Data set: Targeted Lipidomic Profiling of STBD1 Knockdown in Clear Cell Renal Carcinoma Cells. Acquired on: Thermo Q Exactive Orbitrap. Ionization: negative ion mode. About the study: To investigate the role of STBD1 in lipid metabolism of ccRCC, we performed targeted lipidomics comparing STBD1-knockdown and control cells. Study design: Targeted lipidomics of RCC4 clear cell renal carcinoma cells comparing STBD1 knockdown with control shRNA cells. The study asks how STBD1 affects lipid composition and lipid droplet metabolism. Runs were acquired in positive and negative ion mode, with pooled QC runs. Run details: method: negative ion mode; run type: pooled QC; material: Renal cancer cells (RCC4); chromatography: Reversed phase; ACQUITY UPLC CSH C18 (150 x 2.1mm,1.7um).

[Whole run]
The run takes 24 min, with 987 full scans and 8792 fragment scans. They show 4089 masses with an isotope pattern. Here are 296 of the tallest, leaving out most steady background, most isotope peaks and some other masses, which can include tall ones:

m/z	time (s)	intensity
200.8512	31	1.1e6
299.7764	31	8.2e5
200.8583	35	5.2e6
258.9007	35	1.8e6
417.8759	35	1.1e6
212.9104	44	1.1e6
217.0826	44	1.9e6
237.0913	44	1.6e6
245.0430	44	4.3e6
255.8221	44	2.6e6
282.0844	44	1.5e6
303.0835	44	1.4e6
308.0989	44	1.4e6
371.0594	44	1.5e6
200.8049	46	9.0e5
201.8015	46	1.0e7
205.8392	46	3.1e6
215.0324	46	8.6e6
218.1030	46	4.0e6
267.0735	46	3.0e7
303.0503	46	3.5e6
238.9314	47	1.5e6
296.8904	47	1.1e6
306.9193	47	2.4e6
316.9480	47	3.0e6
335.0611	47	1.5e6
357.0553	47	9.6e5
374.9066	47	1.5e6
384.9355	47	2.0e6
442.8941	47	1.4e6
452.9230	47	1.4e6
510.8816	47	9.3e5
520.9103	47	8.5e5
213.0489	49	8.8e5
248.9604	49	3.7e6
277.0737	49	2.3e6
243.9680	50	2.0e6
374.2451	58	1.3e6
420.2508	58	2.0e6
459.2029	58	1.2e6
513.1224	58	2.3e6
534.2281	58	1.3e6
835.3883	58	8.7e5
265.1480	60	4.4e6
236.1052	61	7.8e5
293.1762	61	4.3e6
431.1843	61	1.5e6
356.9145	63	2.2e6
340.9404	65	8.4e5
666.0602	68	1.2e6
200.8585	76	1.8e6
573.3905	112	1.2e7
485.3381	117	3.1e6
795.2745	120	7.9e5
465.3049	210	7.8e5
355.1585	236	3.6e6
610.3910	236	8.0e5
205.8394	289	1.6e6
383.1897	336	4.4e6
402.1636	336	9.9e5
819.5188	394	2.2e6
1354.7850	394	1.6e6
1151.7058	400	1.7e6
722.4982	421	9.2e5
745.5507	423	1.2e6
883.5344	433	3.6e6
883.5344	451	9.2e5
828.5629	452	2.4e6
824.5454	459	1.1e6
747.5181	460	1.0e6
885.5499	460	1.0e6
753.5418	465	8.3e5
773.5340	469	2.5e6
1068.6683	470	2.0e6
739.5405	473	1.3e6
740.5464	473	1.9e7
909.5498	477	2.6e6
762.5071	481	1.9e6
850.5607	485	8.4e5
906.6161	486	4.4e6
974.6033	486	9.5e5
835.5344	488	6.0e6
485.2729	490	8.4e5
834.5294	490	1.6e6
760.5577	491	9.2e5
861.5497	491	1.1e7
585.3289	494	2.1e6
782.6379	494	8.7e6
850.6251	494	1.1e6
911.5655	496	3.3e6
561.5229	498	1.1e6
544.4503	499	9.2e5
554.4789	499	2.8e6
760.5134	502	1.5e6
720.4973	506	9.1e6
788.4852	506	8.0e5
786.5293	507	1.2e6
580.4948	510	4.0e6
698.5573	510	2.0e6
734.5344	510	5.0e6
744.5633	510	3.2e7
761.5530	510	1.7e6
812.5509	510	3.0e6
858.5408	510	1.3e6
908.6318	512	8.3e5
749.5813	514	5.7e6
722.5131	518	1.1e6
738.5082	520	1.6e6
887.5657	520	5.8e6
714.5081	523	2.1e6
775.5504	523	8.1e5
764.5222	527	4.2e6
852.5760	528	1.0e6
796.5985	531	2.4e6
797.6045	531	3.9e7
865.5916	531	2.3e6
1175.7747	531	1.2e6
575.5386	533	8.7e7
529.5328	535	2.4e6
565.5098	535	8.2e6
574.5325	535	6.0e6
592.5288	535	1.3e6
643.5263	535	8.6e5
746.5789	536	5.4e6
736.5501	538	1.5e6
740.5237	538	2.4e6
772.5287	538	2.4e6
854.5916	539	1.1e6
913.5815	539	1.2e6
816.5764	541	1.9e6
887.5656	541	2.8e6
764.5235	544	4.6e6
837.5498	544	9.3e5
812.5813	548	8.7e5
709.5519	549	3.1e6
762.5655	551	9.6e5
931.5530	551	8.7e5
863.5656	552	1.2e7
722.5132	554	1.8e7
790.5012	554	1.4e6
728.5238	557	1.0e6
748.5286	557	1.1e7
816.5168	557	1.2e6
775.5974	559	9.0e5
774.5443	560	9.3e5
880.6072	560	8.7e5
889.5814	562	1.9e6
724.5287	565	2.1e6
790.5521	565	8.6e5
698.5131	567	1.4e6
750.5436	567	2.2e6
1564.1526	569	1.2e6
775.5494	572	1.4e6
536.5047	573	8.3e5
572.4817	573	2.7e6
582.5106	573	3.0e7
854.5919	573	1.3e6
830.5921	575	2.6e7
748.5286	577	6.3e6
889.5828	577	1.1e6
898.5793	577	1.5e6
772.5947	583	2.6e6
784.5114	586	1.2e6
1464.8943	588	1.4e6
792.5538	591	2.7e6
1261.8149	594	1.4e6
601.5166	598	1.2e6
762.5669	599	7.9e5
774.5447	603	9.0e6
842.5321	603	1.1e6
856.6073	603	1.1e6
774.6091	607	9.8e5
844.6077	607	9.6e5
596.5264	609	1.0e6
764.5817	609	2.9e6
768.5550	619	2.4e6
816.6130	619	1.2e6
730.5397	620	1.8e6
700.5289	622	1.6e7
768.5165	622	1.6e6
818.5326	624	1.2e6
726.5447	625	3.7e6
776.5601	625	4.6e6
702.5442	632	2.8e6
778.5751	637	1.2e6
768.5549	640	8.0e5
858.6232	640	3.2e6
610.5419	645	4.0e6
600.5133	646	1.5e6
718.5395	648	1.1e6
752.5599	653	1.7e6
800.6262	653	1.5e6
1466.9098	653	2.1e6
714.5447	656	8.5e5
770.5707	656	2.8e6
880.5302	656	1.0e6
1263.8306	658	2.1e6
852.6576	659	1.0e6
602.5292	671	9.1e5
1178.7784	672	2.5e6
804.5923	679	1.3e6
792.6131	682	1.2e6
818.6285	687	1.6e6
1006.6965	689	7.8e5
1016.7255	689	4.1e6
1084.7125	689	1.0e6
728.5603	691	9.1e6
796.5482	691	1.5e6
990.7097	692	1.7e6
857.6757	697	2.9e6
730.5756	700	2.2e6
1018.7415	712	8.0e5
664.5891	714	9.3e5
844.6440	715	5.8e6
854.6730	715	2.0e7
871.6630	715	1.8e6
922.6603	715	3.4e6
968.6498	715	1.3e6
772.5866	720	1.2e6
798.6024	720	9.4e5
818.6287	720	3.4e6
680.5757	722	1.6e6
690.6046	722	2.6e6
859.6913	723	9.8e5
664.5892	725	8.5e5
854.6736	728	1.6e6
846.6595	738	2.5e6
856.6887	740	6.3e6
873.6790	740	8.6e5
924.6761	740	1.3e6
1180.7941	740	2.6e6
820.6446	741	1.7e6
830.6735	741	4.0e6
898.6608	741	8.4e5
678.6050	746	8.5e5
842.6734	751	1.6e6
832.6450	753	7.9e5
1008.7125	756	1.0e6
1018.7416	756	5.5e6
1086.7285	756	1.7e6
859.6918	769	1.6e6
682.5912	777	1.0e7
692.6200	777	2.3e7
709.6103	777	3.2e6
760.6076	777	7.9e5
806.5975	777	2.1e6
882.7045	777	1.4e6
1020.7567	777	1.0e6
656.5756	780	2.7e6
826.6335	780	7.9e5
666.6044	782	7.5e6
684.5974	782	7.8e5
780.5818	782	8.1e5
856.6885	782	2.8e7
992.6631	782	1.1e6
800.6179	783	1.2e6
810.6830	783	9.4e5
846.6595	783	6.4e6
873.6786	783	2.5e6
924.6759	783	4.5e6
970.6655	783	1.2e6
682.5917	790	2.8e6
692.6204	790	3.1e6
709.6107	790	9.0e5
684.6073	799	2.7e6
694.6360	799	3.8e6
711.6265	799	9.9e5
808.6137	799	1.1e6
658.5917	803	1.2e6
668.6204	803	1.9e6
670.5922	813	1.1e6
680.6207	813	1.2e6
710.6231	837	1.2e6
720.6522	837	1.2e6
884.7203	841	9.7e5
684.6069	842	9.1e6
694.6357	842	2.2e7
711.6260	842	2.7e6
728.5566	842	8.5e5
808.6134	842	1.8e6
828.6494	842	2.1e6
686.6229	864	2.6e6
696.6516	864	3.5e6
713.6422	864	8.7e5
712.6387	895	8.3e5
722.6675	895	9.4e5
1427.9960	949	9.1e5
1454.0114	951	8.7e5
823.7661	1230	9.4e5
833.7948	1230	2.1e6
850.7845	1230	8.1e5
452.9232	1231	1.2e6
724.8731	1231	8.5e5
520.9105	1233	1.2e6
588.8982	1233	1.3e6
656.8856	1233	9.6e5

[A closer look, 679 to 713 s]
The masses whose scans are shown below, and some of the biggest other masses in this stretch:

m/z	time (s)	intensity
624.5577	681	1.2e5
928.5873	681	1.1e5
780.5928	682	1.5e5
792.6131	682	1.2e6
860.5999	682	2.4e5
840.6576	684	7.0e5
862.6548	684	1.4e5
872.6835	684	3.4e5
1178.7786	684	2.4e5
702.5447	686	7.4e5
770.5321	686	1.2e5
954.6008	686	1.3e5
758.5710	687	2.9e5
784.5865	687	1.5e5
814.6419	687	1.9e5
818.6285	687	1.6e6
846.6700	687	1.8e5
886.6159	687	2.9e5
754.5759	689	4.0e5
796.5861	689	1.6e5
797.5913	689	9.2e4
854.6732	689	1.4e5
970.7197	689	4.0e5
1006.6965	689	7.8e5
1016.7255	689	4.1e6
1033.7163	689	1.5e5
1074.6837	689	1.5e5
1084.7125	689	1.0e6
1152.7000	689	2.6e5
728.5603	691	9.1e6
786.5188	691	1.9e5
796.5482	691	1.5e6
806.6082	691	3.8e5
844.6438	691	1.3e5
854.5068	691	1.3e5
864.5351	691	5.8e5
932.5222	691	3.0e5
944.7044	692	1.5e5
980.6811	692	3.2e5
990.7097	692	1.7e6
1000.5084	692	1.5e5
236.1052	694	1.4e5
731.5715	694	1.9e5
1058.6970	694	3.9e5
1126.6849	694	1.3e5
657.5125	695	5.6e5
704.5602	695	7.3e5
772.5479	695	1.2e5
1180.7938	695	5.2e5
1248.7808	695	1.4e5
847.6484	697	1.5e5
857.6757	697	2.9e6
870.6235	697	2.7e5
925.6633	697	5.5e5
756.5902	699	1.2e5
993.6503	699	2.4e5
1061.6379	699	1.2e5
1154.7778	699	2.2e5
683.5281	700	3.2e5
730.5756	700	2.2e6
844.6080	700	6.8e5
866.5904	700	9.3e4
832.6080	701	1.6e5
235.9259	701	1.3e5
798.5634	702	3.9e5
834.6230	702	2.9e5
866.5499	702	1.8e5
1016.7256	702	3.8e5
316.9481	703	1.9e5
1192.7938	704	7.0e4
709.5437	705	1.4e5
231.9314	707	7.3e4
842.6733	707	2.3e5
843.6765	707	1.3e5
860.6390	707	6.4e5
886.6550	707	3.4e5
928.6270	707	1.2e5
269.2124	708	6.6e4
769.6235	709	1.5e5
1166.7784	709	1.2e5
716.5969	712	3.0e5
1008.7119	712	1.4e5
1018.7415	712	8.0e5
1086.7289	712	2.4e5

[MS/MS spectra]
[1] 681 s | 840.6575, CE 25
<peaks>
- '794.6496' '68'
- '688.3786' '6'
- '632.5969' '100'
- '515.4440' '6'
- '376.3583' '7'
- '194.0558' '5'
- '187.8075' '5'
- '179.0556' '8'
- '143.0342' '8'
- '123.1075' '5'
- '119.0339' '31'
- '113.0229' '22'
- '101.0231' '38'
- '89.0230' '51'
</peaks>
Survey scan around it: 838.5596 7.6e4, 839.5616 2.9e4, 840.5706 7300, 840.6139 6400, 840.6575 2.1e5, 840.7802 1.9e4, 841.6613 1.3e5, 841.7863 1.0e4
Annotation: The ion is C48H90NO10-.
Peaks:
  794.6496: C47H88NO8- loss of CH2O2
  632.5969: C41H78NO3-
  376.3583: C25H46NO-
  179.0556: C6H11O6-
  143.0342: C6H7O4-

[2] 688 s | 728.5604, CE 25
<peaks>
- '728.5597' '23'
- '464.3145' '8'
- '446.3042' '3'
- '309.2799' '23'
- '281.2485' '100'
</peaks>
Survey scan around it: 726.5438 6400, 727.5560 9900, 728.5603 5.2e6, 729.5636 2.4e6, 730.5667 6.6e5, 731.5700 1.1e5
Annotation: The ion is C41H79NO7P-. Likely class: Glycerophospholipids.
Peaks:
  728.5597: C41H79NO7P- precursor
  464.3145: C23H47NO6P-
  309.2799: C20H37O2-
  281.2485: C18H33O2-

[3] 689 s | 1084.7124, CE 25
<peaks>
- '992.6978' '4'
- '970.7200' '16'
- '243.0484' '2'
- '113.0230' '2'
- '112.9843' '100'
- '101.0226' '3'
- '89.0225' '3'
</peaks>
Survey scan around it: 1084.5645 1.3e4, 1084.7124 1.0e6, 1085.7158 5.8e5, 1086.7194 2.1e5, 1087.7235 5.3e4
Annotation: The ion is C56H103NNaO17-. This ion alone may not settle the call.

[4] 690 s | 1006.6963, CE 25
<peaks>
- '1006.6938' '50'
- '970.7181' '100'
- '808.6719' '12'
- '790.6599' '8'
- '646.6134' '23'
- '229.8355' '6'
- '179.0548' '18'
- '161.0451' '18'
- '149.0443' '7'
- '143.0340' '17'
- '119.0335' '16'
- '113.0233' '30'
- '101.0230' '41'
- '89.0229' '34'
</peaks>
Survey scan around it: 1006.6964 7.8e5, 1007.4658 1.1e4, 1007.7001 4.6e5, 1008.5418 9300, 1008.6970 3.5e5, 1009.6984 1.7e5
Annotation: Likely formula C54H101NO13 ([M+Cl]-, ion C54H101ClNO13-).
Peaks:
  1006.6938: C54H101ClNO13- precursor
  970.7181: C54H100NO13- loss of HCl
  646.6134: C42H80NO3-
  161.0451: C6H9O5-
  143.0340: C6H7O4-

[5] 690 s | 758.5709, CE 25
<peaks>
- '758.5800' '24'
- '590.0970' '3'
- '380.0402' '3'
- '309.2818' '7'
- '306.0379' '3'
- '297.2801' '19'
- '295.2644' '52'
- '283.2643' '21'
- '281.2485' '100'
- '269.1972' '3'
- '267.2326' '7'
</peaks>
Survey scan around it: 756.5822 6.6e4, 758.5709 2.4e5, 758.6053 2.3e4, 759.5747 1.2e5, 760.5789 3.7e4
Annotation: Likely formula C42H82NO8P ([M-H]-, ion C42H81NO8P-).
Peaks:
  297.2801: C19H37O2-
  295.2644: C19H35O2-
  283.2643: C18H35O2-
  281.2485: C18H33O2-
  267.2326: C17H31O2-

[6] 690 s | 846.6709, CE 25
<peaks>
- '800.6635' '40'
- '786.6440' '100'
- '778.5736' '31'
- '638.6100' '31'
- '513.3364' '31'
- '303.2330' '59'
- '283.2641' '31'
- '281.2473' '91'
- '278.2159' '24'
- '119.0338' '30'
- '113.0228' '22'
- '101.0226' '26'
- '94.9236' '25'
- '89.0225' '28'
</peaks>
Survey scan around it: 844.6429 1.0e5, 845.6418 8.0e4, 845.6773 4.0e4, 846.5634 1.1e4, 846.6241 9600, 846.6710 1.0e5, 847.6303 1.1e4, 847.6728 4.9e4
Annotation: Ion formula probably C47H92NO11-. A better scan would help confirm this.

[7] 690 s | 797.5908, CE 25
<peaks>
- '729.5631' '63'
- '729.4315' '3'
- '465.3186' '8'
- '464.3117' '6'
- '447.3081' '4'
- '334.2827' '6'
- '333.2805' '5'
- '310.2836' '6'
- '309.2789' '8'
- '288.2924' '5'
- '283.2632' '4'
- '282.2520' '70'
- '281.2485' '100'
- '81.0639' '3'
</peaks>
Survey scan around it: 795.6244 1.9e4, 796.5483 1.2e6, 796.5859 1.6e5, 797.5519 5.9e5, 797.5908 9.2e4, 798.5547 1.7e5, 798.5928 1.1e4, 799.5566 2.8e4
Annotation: The ion is C45H83NO8P-. What was isolated is the M+1 isotope of that ion. The spectrum may be mixed.

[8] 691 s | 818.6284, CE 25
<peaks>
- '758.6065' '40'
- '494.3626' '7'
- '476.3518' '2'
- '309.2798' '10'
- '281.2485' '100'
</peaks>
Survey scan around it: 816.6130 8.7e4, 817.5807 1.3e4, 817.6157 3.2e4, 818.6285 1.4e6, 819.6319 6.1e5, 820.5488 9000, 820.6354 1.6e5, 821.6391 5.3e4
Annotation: Tentatively the lipid PC O-36:1 (C44H88NO7P, [M+HCOO]-).
Peaks:
  758.6065: C43H85NO7P- loss of C2H4O2
  494.3626: C25H53NO6P-
  309.2798: C20H37O2-
  281.2485: C18H33O2-

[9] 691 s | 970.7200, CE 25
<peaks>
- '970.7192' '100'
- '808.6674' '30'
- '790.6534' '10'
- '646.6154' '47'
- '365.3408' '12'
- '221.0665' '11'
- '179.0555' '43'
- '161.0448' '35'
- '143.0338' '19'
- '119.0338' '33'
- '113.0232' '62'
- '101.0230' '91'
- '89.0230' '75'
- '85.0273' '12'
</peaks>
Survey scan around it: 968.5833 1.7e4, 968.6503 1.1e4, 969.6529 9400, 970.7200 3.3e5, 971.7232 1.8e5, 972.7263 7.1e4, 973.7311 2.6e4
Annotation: Elutes with scan 4, and the two masses fit one molecule, C54H101NO13, as [M+Cl]- there and [M-H]- here. That would make the ion C54H100NO13-.

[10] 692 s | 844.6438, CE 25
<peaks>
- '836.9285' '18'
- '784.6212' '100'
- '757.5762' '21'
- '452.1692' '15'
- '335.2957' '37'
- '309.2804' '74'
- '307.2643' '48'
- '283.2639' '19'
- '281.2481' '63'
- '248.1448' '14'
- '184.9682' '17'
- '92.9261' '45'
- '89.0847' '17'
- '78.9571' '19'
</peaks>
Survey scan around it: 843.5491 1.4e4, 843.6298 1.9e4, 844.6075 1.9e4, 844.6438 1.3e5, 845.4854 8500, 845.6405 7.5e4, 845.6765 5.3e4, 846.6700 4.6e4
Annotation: The ion is C47H91NO9P-. Likely class: Glycerophospholipids.
Peaks:
  784.6212: C45H87NO7P- loss of C2H4O2
  757.5762: C43H82O8P- loss of C4H9NO
  335.2957: C22H39O2-
  309.2804: C20H37O2-
  307.2643: C20H35O2-
  283.2639: C18H35O2-
  281.2481: C18H33O2-
  248.1448: C18H18N-

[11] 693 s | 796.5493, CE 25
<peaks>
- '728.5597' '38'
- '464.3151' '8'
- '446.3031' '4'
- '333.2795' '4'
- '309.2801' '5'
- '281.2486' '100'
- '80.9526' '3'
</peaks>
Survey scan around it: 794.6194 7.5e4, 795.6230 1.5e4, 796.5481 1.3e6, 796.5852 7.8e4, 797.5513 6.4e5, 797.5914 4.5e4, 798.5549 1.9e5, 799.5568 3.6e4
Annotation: Ion formula probably C42H80NNaO9P-. This ion alone may not settle the call.
Peaks:
  728.5597: C41H79NO7P- loss of CHNaO2
  464.3151: C23H47NO6P-
  309.2801: C20H37O2-
  281.2486: C18H33O2-

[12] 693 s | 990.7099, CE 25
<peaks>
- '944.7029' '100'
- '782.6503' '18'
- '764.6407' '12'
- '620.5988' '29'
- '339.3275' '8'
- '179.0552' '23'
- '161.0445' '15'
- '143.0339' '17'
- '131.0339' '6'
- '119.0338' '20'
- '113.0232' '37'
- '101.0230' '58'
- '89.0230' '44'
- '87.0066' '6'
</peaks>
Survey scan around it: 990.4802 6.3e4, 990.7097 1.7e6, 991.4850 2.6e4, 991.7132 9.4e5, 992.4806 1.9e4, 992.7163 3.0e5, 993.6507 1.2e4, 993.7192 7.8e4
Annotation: The ion is C53H100NO15-. Likely class: Sphingolipids.
Peaks:
  944.7029: C52H98NO13- loss of CH2O2
  782.6503: C46H88NO8-
  764.6407: C46H86NO7-
  620.5988: C40H78NO3-
  339.3275: C22H43O2-
  179.0552: C6H11O6-
  161.0445: C6H9O5-

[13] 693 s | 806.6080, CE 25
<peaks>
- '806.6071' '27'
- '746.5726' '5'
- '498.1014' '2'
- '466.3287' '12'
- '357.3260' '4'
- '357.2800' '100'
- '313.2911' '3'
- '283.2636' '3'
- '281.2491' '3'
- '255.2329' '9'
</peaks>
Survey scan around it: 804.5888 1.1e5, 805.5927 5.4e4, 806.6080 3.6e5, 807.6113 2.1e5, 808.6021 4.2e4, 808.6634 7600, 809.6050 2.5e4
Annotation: Likely the lipid PE O-42:5 (C47H86NO7P, [M-H]-).
Peaks:
  806.6071: C47H85NO7P- precursor
  357.2800: C24H37O2-
  255.2329: C16H31O2-

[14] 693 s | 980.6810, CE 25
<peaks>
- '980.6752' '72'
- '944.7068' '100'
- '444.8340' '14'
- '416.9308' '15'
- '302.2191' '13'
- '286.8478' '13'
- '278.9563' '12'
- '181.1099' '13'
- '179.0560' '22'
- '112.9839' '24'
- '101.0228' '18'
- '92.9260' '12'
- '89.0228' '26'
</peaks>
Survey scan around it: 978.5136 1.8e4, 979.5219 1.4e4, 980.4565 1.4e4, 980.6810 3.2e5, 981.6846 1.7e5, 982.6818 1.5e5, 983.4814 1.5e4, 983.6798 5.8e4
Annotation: Elutes with scan 12, and together they fit one molecule, C52H99NO13, as [M+HCOO]- there and [M+Cl]- here. So this ion is probably C52H99ClNO13-.

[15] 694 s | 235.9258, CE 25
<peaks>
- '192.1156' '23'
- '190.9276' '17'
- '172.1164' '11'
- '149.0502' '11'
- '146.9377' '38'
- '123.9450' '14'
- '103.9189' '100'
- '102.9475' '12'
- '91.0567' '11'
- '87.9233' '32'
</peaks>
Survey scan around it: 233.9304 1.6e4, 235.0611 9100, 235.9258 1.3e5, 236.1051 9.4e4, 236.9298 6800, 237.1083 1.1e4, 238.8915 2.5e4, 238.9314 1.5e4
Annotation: Reads as inorganic or metal-containing ion.

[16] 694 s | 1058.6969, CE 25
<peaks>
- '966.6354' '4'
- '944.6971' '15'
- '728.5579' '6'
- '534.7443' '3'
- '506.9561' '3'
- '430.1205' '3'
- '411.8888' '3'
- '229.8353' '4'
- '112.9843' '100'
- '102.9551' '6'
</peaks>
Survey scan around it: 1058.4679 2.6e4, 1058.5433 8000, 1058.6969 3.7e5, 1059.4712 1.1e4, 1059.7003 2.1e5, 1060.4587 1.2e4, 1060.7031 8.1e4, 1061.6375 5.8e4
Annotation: Comes out with scan 12, and the two masses fit one molecule, C52H99NO13, as [M+HCOO]- there and [M+HCOO+HCOONa]- here. The ion is then C54H101NNaO17-.

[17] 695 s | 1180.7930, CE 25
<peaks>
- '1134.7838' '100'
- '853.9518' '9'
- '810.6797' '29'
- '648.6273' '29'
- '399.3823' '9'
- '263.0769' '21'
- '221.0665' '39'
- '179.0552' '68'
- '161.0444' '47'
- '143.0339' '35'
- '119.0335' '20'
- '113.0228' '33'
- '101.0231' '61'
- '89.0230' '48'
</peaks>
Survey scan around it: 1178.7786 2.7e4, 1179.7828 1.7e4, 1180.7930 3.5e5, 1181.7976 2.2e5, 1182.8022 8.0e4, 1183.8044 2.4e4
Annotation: The ion is C61H114NO20-.

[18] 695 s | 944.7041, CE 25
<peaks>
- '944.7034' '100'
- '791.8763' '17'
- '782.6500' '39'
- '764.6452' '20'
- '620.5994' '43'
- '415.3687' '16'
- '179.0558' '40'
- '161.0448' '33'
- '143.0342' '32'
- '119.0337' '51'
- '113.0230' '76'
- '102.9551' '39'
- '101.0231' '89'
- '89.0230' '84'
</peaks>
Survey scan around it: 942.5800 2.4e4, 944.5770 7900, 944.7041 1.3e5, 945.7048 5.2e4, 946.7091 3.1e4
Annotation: Appears at about the same time as scan 12, and the two masses fit one molecule, C52H99NO13, as [M+HCOO]- there and [M-H]- here. The ion is then C52H98NO13-.

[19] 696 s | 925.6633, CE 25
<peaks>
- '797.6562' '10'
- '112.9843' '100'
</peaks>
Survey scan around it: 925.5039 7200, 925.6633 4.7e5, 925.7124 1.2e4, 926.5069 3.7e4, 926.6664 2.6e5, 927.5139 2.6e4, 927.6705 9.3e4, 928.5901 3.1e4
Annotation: The ion is C49H95N2NaO10P-. This ion alone may not settle the call.

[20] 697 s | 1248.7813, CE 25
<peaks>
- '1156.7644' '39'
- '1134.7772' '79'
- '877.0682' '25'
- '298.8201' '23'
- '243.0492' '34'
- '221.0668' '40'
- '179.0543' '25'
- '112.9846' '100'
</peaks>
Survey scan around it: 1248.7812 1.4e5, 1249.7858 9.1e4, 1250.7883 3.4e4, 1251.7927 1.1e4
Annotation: Ion formula probably C62H115NNaO22-. This ion alone may not settle the call.

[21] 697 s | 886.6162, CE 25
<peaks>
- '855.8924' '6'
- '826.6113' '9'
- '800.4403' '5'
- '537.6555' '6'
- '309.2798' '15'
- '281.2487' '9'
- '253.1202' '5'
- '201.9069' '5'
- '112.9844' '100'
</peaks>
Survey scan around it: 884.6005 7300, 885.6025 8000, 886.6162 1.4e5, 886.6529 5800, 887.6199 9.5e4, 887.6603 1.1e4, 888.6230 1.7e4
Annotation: Comes out with scan 8, and together they fit one molecule, C44H88NO7P, as [M+HCOO]- there and [M+HCOO+HCOONa]- here. That would make the ion C46H90NNaO11P-.

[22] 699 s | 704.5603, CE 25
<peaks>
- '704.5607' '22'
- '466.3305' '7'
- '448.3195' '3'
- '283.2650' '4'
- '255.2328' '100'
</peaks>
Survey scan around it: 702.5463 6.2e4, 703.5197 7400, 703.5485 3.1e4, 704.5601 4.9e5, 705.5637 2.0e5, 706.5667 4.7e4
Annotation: The ion is C39H79NO7P-. Likely class: Glycerophospholipids.
Peaks:
  704.5607: C39H79NO7P- precursor
  466.3305: C23H49NO6P-
  255.2328: C16H31O2-

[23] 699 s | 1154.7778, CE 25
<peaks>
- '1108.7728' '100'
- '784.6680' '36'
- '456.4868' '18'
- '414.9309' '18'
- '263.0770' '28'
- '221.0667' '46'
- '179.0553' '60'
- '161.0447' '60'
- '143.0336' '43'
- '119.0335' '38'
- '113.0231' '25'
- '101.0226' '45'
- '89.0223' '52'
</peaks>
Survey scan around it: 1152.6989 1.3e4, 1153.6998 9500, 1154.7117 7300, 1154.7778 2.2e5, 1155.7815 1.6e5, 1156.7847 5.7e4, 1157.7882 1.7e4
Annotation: The ion is C59H112NO20-. Likely class: Sphingolipids.
Peaks:
  1108.7728: C58H110NO18- loss of CH2O2
  784.6680: C46H90NO8-
  263.0770: C10H15O8-
  221.0667: C8H13O7-
  179.0553: C6H11O6-
  161.0447: C6H9O5-

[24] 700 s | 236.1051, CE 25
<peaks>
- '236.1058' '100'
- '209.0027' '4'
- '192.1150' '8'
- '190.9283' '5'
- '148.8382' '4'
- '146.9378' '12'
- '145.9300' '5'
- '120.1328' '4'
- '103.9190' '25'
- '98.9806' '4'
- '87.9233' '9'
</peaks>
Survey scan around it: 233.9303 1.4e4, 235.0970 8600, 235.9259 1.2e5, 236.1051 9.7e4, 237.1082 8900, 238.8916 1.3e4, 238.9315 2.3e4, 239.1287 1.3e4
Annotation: Reads as inorganic or metal-containing ion. The spectrum may be mixed.

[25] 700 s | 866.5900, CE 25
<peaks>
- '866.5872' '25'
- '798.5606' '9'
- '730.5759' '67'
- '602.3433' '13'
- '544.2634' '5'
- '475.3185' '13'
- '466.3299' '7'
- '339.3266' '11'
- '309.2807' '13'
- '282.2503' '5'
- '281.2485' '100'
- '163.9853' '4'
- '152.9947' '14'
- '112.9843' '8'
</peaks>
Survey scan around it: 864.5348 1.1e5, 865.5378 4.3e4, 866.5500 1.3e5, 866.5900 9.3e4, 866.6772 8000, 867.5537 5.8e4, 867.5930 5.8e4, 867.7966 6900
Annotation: Likely the lipid PS 40:1 (C46H88NO10P, [M+Na-2H]-). This ion alone may not settle the call. The spectrum may be mixed.
Peaks:
  866.5872: C46H86NNaO10P- precursor
  798.5606: C42H82NNaO9P- loss of C4H4O
  730.5759: C41H81NO7P- loss of C5H5NaO3
  602.3433: C28H54NNaO9P-
  339.3266: C22H43O2-
  309.2807: C20H37O2-
  281.2485: C18H33O2-

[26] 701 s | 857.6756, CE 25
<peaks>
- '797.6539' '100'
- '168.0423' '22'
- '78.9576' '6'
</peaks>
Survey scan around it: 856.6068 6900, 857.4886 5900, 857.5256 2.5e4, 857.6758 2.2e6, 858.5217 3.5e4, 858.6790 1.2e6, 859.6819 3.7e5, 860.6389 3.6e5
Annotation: [M+HCOO]- of SM 42:2;O2, C47H93N2O6P.
Peaks:
  797.6539: C46H90N2O6P- loss of C2H4O2
  168.0423: C4H11NO4P-

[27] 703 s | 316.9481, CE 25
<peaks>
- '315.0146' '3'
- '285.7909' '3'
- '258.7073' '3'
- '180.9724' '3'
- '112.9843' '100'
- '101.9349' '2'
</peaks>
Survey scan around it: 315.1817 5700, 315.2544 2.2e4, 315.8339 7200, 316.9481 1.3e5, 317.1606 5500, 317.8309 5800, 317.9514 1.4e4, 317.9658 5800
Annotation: Reads as inorganic or metal-containing ion.

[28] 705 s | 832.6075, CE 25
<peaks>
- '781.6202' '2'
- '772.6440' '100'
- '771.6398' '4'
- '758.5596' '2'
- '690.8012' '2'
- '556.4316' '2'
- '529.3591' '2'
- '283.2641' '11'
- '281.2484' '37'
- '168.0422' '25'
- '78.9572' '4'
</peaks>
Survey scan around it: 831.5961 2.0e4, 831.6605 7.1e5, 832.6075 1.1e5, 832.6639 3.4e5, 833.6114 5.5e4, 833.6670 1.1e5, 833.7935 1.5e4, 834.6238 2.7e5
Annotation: Ion formula probably C45H87NO10P-. A better scan would help confirm this. Much of the strong signal is not assigned to this ion. The spectrum may be mixed.

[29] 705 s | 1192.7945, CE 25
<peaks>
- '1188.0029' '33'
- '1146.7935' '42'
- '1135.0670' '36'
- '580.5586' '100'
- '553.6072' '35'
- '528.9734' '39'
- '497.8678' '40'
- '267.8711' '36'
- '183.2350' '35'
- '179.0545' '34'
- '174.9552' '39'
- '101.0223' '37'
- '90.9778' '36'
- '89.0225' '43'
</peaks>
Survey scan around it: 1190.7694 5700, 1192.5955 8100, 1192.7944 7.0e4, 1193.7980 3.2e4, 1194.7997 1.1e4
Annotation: Ion formula probably C62H114NO20-. The call may need more than this one scan. Much of the strong signal is not assigned to this ion.

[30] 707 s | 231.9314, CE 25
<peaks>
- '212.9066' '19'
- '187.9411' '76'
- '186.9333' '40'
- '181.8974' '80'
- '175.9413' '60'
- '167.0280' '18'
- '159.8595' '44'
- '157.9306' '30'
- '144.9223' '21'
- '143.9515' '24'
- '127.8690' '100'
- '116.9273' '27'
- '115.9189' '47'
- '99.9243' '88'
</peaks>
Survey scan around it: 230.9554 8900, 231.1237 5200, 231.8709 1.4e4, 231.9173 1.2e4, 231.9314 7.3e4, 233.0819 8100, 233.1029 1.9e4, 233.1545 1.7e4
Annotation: Reads as inorganic or metal-containing ion.

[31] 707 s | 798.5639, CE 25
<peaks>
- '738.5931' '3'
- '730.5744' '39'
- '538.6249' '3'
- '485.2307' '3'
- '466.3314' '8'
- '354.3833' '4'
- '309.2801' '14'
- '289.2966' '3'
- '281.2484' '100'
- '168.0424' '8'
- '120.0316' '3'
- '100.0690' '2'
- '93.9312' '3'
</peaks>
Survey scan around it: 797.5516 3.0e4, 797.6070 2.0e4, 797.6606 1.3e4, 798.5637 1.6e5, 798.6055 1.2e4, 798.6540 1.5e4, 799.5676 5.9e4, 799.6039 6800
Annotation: Likely the lipid PE O-36:1 (C41H82NO7P, [M-H+HCOONa]-). This ion alone may not settle the call.
Peaks:
  466.3314: C23H49NO6P-
  309.2801: C20H37O2-
  281.2484: C18H33O2-

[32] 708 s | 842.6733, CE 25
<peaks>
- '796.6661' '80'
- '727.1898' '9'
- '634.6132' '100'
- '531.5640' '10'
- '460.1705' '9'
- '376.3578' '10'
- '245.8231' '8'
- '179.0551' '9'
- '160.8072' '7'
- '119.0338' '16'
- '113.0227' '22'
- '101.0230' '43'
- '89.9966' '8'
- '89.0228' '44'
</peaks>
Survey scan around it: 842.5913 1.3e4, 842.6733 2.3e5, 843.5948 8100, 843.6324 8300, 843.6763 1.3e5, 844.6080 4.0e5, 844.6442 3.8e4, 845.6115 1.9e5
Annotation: The ion is C48H92NO10-.
Peaks:
  796.6661: C47H90NO8- loss of CH2O2
  634.6132: C41H80NO3-
  376.3578: C25H46NO-
  179.0551: C6H11O6-

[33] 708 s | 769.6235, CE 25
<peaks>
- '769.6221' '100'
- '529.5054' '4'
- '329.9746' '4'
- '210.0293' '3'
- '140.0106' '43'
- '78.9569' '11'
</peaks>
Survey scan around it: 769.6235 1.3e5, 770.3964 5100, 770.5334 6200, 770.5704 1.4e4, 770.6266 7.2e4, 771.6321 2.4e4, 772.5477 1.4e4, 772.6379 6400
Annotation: Ion formula probably C44H86N2O6P-. A better scan would help confirm this.

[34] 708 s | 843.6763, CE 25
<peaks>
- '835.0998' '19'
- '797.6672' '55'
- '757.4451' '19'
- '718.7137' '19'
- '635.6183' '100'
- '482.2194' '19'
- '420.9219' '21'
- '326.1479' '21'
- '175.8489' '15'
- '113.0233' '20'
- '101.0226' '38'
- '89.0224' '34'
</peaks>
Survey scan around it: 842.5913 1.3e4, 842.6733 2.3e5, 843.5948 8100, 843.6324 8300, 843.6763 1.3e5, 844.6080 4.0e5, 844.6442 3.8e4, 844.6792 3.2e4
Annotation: The ion is C48H92NO10-. What was isolated is the M+1 isotope of that ion.

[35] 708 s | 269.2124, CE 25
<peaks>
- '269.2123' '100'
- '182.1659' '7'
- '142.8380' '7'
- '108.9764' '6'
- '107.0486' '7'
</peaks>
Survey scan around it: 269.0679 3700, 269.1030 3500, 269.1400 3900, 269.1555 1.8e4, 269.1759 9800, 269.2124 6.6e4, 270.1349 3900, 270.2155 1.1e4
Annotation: Ion formula probably C16H29O3-. A better scan would help confirm this.

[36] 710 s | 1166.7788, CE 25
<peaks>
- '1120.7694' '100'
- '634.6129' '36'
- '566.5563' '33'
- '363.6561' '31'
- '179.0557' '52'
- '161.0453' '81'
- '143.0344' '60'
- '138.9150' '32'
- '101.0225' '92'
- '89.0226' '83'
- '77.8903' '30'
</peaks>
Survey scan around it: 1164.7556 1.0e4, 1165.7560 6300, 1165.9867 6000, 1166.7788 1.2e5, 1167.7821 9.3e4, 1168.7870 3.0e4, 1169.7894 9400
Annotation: Ion formula probably C60H112NO20-. A better scan would help confirm this. Much of the strong signal is not assigned to this ion.

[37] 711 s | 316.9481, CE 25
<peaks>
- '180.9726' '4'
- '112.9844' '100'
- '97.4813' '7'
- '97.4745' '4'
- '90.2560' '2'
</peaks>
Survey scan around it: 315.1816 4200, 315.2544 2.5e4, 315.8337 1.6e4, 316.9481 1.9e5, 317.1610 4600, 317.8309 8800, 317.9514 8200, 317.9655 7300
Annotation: Reads as inorganic or metal-containing ion. A better scan would help confirm this.

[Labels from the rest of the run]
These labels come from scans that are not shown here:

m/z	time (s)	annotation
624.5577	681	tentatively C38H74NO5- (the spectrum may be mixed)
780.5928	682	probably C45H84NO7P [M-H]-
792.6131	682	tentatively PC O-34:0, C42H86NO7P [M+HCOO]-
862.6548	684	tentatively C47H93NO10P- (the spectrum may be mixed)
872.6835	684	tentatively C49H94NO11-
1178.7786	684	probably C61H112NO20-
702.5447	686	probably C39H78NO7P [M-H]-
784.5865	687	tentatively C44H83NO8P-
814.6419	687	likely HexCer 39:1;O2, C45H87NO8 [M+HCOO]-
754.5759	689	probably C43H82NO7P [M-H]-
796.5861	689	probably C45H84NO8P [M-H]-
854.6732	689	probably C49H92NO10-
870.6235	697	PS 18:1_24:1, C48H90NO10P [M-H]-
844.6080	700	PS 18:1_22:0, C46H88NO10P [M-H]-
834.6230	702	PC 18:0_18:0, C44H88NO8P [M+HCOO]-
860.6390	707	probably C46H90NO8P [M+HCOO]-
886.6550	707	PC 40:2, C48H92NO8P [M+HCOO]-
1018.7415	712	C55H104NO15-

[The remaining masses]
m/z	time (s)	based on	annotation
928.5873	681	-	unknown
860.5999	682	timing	probably [M+HCOO+HCOONa]- of the molecule that gives 792.6131 (tentatively PC O-34:0)
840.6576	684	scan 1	C48H90NO10-
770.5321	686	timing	probably [M-H+HCOONa]- of the molecule that gives 702.5447 (C39H78NO7P)
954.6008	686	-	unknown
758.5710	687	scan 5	probably C42H82NO8P [M-H]-
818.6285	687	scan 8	tentatively PC O-36:1, C44H88NO7P [M+HCOO]-
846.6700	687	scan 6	tentatively C47H92NO11-
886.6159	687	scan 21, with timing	probably [M+HCOO+HCOONa]- of the molecule that gives 818.6285 (tentatively PC O-36:1)
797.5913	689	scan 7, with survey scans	probably an isotope peak of 796.5861
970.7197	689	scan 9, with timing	probably [M-H]- of the molecule that gives 1006.6965 (C54H101NO13)
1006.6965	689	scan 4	probably C54H101NO13 [M+Cl]-
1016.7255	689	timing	probably [M+HCOO]- of the molecule that gives 1006.6965 (C54H101NO13)
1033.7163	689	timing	probably [M+NO3]- of the molecule that gives 1006.6965 (C54H101NO13)
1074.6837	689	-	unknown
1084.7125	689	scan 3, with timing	probably C56H103NNaO17-, though it may just be [M+CF3COO]- of the molecule that gives 1006.6965 (C54H101NO13)
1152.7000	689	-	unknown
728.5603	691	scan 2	C41H79NO7P-
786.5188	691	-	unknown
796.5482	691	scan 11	tentatively C42H80NNaO9P-
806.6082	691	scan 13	likely PE O-42:5, C47H86NO7P [M-H]-
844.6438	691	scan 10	C47H91NO9P-
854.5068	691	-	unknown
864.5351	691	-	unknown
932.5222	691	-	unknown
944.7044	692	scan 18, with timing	probably [M-H]- of the molecule that gives 990.7097 (C52H99NO13)
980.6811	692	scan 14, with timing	probably [M+Cl]- of the molecule that gives 990.7097 (C52H99NO13)
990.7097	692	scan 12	C53H100NO15-, which with 944.7044, 980.6811 and 1058.6970 fits [M+HCOO]- of C52H99NO13
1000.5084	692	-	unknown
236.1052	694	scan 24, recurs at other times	probably an inorganic or metal-containing ion (perhaps background, or a peak's tail)
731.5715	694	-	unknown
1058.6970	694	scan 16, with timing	probably [M+HCOO+HCOONa]- of the molecule that gives 990.7097 (C52H99NO13)
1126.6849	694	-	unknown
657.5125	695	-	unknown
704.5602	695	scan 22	C39H79NO7P-
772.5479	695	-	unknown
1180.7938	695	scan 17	probably C61H114NO20-
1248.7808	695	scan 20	tentatively C62H115NNaO22-
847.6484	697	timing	probably [M+Cl]- of the molecule that gives 857.6757 (SM 42:2;O2)
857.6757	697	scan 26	SM 42:2;O2, C47H93N2O6P [M+HCOO]-
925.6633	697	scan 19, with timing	probably [M+HCOO+HCOONa]- of the molecule that gives 857.6757 (SM 42:2;O2)
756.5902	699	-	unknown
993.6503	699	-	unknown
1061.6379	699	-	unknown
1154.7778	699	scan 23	C59H112NO20-
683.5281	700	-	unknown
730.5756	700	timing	probably [M-H]- of the molecule that gives 798.5634 (likely PE O-36:1)
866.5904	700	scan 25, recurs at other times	likely PS 40:1, C46H88NO10P [M+Na-2H]- (the spectrum may be mixed) (perhaps background, or a peak's tail)
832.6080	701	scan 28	tentatively C45H87NO10P- (the spectrum may be mixed)
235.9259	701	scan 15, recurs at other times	probably an inorganic or metal-containing ion (perhaps background, or a peak's tail)
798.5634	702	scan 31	likely PE O-36:1, C41H82NO7P [M-H+HCOONa]-
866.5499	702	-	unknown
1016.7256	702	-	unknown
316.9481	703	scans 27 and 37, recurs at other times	probably an inorganic or metal-containing ion (perhaps background, or a peak's tail)
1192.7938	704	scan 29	tentatively C62H114NO20- (the spectrum may be mixed)
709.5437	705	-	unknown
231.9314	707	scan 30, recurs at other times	probably an inorganic or metal-containing ion (perhaps background, or a peak's tail)
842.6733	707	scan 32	C48H92NO10-
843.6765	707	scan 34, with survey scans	probably an isotope peak of 842.6733
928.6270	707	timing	probably [M+HCOO+HCOONa]- of the molecule that gives 860.6390 (C46H90NO8P)
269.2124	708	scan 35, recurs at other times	tentatively C16H29O3- (perhaps background, or a peak's tail)
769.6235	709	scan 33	tentatively C44H86N2O6P-
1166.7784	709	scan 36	tentatively C60H112NO20- (the spectrum may be mixed)
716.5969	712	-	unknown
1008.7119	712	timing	probably [M+Cl]- of the molecule that gives 1018.7415 (C54H103NO13)
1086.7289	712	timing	probably [M+HCOO+HCOONa]- of the molecule that gives 1018.7415 (C54H103NO13)

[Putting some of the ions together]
- At 682 s, 2 masses probably come from one molecule, tentatively PC O-34:0 (C42H86NO7P): 792.6131 [M+HCOO]- and 860.5999 [M+HCOO+HCOONa]-.
- At 686 s, 2 masses probably come from one molecule, C39H78NO7P: 702.5447 [M-H]- and 770.5321 [M-H+HCOONa]-.
- At 687 s, 2 masses probably come from one molecule, tentatively PC O-36:1 (C44H88NO7P): 818.6285 [M+HCOO]- and 886.6159 [M+HCOO+HCOONa]-.
- At 689 s, 4 masses probably come from one molecule, C54H101NO13: 1006.6965 [M+Cl]-, 970.7197 [M-H]-, 1016.7255 [M+HCOO]- and 1033.7163 [M+NO3]-.
- At 692 s, 4 masses probably come from one molecule, C52H99NO13: 990.7097 [M+HCOO]-, 944.7044 [M-H]-, 980.6811 [M+Cl]- and 1058.6970 [M+HCOO+HCOONa]-.
- At 697 s, 3 masses probably come from one molecule, SM 42:2;O2 (C47H93N2O6P): 857.6757 [M+HCOO]-, 847.6484 [M+Cl]- and 925.6633 [M+HCOO+HCOONa]-.
- At 702 s, 2 masses probably come from one molecule, likely PE O-36:1 (C41H82NO7P): 798.5634 [M-H+HCOONa]- and 730.5756 [M-H]-.
- At 707 s, 2 masses probably come from one molecule, C46H90NO8P: 860.6390 [M+HCOO]- and 928.6270 [M+HCOO+HCOONa]-.
- At 712 s, 3 masses probably come from one molecule, C54H103NO13: 1018.7415 [M+HCOO]-, 1008.7119 [M+Cl]- and 1086.7289 [M+HCOO+HCOONa]-.